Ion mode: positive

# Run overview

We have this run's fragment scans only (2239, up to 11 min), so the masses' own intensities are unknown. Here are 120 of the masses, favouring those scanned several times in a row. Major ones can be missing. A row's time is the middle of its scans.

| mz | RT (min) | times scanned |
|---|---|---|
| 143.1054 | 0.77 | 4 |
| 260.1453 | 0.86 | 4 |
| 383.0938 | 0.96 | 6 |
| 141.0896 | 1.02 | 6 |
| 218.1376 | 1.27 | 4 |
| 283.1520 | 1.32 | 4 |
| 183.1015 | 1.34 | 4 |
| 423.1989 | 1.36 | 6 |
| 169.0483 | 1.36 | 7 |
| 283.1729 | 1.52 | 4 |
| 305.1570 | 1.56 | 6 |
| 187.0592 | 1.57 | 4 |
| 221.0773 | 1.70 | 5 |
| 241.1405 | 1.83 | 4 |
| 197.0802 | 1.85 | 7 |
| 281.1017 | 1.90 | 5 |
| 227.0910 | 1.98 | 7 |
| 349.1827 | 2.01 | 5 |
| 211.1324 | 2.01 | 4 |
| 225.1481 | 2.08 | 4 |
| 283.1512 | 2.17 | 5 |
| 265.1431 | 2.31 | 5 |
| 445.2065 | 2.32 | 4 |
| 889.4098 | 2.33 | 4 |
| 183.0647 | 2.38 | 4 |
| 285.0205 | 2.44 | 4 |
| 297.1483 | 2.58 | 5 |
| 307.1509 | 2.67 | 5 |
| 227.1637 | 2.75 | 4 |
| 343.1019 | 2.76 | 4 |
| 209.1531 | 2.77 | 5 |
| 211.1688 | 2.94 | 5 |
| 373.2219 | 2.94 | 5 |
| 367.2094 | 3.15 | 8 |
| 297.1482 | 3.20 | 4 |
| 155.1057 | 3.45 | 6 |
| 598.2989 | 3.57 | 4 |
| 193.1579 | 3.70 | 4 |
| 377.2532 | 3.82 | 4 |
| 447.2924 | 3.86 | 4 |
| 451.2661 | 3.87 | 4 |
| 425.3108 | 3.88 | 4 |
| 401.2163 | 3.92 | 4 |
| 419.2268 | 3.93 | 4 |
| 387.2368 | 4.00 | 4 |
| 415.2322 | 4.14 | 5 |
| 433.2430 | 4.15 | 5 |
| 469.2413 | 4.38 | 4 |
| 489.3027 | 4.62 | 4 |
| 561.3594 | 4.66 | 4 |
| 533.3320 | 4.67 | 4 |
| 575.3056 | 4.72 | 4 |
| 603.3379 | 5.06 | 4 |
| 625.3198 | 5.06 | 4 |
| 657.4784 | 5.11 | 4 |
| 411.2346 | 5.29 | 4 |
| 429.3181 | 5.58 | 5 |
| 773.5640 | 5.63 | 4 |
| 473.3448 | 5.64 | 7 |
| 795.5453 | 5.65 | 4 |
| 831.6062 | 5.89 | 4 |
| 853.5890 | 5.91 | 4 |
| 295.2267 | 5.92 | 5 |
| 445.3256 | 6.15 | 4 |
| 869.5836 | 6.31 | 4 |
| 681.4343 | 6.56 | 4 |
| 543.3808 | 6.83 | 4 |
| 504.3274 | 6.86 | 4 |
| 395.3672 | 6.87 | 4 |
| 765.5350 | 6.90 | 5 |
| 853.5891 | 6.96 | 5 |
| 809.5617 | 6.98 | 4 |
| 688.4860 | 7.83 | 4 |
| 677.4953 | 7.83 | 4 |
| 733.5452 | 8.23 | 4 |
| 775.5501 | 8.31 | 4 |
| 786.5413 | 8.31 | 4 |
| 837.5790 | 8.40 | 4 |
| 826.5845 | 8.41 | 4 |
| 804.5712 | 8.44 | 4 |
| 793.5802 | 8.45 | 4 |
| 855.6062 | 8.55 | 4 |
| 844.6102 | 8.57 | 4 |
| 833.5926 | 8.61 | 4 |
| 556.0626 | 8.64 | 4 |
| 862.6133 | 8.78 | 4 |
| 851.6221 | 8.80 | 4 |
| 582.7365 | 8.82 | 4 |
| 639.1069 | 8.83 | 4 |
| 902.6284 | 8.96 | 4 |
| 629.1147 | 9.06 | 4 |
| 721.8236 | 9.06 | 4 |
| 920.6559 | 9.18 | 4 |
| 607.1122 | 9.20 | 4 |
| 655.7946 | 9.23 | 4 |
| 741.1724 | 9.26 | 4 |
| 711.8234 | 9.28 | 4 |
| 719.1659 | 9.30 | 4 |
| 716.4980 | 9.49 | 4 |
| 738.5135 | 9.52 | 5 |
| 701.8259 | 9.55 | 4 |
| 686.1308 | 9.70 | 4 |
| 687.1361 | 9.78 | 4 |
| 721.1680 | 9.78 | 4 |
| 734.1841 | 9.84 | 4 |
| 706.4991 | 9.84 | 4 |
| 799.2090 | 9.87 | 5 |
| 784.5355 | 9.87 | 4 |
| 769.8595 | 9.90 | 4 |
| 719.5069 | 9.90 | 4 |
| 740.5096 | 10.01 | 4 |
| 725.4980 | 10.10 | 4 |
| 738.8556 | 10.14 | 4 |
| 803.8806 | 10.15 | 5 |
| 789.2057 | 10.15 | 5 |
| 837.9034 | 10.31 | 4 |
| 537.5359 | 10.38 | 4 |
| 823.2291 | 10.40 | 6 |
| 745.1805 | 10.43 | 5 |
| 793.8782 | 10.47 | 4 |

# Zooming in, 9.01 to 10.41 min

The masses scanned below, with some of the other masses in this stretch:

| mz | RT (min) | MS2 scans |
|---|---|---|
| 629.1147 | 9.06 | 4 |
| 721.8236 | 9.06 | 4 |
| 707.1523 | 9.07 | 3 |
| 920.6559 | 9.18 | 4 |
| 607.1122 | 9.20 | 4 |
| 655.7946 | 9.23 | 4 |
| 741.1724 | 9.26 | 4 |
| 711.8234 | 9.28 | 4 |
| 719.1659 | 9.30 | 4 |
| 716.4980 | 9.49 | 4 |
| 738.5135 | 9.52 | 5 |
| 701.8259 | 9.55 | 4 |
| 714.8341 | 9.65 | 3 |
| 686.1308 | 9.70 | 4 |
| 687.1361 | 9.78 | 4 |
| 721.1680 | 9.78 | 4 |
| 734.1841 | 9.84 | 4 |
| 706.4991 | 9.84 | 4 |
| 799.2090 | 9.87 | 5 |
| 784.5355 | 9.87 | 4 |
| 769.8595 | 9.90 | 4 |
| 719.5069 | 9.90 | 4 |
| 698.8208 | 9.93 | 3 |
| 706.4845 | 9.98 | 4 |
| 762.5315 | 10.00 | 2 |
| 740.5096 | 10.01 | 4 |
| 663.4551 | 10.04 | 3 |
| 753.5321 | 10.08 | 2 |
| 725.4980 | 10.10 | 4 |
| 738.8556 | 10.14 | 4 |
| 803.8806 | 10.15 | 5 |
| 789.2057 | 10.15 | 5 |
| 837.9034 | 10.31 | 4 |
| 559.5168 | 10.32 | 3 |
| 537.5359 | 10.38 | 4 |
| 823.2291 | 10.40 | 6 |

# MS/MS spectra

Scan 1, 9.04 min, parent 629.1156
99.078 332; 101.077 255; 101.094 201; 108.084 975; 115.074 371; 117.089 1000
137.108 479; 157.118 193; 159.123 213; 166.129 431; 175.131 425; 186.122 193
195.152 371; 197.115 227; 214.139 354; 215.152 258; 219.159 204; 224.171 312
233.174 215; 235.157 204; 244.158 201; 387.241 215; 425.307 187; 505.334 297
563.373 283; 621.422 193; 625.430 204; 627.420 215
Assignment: Not annotated.

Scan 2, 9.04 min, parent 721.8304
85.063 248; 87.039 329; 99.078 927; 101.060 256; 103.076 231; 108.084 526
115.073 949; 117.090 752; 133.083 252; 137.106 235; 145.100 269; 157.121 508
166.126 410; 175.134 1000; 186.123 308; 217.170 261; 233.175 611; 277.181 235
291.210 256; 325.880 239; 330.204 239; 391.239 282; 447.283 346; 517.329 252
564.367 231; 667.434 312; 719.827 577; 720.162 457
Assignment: Low-mass fragments fit 157.121 C9H17O2+, 145.100 C11H13+, 137.106 C8H13N2+, 117.090 C6H13O2+.

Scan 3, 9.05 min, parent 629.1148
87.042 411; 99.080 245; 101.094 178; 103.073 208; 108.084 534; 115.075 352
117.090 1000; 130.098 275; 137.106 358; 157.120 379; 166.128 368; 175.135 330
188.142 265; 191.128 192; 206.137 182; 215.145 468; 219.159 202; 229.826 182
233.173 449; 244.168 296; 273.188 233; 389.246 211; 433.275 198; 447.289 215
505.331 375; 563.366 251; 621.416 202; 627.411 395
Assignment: Low-mass fragments fit 117.090 C6H13O2+, 115.075 C6H11O2+, 99.080 C6H11O+.

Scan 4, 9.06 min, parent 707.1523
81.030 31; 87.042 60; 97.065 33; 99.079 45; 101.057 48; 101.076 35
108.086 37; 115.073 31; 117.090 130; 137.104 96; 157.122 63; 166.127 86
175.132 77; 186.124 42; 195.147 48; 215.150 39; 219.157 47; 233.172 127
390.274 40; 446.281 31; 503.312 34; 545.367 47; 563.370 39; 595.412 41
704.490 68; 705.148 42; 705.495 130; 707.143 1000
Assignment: Low-mass fragments fit 157.122 C9H17O2+.

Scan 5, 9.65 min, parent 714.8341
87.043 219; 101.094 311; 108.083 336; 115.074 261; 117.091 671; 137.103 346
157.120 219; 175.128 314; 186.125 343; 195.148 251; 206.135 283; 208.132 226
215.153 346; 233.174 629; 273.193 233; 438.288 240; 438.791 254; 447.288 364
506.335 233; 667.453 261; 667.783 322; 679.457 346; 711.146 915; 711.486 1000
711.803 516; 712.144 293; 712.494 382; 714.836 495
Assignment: Low-mass fragments fit 117.091 C6H13O2+, 87.043 C4H7O2+.

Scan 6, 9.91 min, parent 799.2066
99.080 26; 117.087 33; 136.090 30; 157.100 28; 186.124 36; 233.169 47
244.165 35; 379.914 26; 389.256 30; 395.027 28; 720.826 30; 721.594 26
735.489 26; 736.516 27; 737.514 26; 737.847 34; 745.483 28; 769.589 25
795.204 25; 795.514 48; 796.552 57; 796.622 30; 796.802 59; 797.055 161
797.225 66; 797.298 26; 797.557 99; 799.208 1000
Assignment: Low-mass fragments fit 157.100 C12H13+, 99.080 C6H11O+.

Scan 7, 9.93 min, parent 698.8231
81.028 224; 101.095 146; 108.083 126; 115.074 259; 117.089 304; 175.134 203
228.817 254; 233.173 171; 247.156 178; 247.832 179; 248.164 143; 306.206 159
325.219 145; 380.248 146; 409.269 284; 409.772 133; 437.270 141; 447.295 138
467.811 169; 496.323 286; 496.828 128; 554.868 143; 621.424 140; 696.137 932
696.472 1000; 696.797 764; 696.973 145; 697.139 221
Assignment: Unassigned.

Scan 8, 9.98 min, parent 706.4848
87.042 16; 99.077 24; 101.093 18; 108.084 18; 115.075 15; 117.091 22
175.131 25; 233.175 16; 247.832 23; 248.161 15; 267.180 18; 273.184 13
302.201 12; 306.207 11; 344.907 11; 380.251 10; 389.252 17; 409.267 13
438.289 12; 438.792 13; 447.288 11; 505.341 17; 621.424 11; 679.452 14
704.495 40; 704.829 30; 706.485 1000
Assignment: Low-mass fragments fit 117.091 C6H13O2+, 115.075 C6H11O2+.

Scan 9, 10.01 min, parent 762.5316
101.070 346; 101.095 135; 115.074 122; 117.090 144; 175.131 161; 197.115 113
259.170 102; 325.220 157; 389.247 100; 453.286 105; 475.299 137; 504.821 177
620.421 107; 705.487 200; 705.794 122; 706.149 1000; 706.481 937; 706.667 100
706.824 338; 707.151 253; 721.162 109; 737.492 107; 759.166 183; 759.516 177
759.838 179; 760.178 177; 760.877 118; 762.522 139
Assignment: Best ion formula, uncertain: C40H77NO10P+. A better scan would help confirm this. Some main peaks are unassigned, so the spectrum may be mixed.

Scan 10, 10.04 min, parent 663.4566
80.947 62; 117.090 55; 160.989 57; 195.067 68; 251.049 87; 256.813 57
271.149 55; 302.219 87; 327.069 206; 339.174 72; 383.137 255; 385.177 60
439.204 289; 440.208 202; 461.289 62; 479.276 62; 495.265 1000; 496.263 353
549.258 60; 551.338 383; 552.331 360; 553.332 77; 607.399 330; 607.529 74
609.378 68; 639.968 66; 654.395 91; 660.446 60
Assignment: Ion formula C42H64O4P+; adduct and structure open. A better scan would help confirm this.

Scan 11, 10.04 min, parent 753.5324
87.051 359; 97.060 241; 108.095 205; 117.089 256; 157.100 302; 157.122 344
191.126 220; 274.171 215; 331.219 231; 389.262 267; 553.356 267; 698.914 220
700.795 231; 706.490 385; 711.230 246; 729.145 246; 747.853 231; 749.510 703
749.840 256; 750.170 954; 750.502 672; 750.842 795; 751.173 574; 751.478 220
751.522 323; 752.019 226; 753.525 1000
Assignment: Low-mass fragments fit 157.122 C9H17O2+, 157.100 C12H13+.

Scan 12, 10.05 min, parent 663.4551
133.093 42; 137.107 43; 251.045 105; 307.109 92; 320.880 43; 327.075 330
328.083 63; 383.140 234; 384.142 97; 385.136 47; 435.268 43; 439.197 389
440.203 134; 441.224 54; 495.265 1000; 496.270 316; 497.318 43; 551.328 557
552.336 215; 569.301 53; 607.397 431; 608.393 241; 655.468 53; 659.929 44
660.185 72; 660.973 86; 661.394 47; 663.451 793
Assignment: Assigned ions: 551.328 C34H48O4P+, 383.140 C22H24O4P+, 327.075 C18H16O4P+, 251.045 C12H12O4P+. Likely Tris(2,4-di-tert-butylphenyl)phosphate, CC(C)(C)c1ccc(OP(=O)(Oc2ccc(C(C)(C)C)cc2C(C)(C)C)Oc2ccc(C(C)(C)C)cc2C(C)(C)C)c(C(C)(C)C)c1 (C42H63O4P, [M+H]+).

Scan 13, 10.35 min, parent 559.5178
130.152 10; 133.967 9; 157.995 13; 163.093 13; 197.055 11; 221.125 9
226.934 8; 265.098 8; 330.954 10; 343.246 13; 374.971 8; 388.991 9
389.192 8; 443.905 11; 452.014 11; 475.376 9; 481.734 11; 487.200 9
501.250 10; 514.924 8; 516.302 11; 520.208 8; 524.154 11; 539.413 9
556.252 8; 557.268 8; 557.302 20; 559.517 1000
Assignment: Best ion formula, uncertain: C34H68N2NaO2+. This ion alone may not settle the call.

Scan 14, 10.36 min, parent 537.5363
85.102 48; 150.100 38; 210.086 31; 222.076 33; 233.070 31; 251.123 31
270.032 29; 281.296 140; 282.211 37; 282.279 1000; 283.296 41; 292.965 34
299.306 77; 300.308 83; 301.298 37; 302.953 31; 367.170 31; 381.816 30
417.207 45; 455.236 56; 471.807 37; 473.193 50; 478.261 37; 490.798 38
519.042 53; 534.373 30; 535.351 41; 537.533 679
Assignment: Ion formula C34H69N2O2+; adduct and structure open. A better scan would help confirm this.

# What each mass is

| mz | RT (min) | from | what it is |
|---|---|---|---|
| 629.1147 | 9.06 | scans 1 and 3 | unlabelled |
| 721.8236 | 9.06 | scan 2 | unlabelled |
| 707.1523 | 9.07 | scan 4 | unlabelled |
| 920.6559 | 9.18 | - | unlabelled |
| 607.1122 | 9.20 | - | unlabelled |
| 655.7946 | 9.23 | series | probably a PEG-type polymer or detergent, in a series with steps of C2H4O |
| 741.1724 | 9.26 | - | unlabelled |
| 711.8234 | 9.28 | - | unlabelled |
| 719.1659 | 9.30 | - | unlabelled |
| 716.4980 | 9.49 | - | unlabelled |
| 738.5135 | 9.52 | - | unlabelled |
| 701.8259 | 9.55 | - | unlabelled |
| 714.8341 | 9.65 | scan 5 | unlabelled |
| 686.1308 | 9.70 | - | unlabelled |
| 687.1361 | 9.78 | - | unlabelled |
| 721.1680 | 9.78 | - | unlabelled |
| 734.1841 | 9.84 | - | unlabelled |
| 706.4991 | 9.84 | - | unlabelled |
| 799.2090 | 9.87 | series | probably a PEG-type polymer or detergent, in a series with steps of C2H4O |
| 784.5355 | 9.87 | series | probably a PEG-type polymer or detergent, in a series with steps of C2H4O |
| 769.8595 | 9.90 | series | probably a PEG-type polymer or detergent, in a series with steps of C2H4O |
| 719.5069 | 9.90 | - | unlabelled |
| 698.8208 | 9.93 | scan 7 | unlabelled |
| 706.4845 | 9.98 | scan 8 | unlabelled |
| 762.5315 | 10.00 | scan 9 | tentatively C40H77NO10P+ (the spectrum may be mixed) |
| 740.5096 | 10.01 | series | probably a PEG-type polymer or detergent, in a series with steps of C2H4O |
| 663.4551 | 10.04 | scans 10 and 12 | likely Tris(2,4-di-tert-butylphenyl)phosphate, C42H63O4P [M+H]+, usually a lab contaminant |
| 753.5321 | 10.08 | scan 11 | unlabelled |
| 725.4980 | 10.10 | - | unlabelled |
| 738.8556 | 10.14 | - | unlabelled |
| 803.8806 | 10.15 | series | probably a PEG-type polymer or detergent, in a series with steps of C2H4O |
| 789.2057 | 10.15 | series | probably a PEG-type polymer or detergent, in a series with steps of C2H4O |
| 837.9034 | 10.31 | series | probably a PEG-type polymer or detergent, in a series with steps of C2H4O |
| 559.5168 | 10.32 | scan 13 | tentatively C34H68N2NaO2+ |
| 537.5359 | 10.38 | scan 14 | probably C34H69N2O2+ |
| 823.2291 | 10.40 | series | probably a PEG-type polymer or detergent, in a series with steps of C2H4O |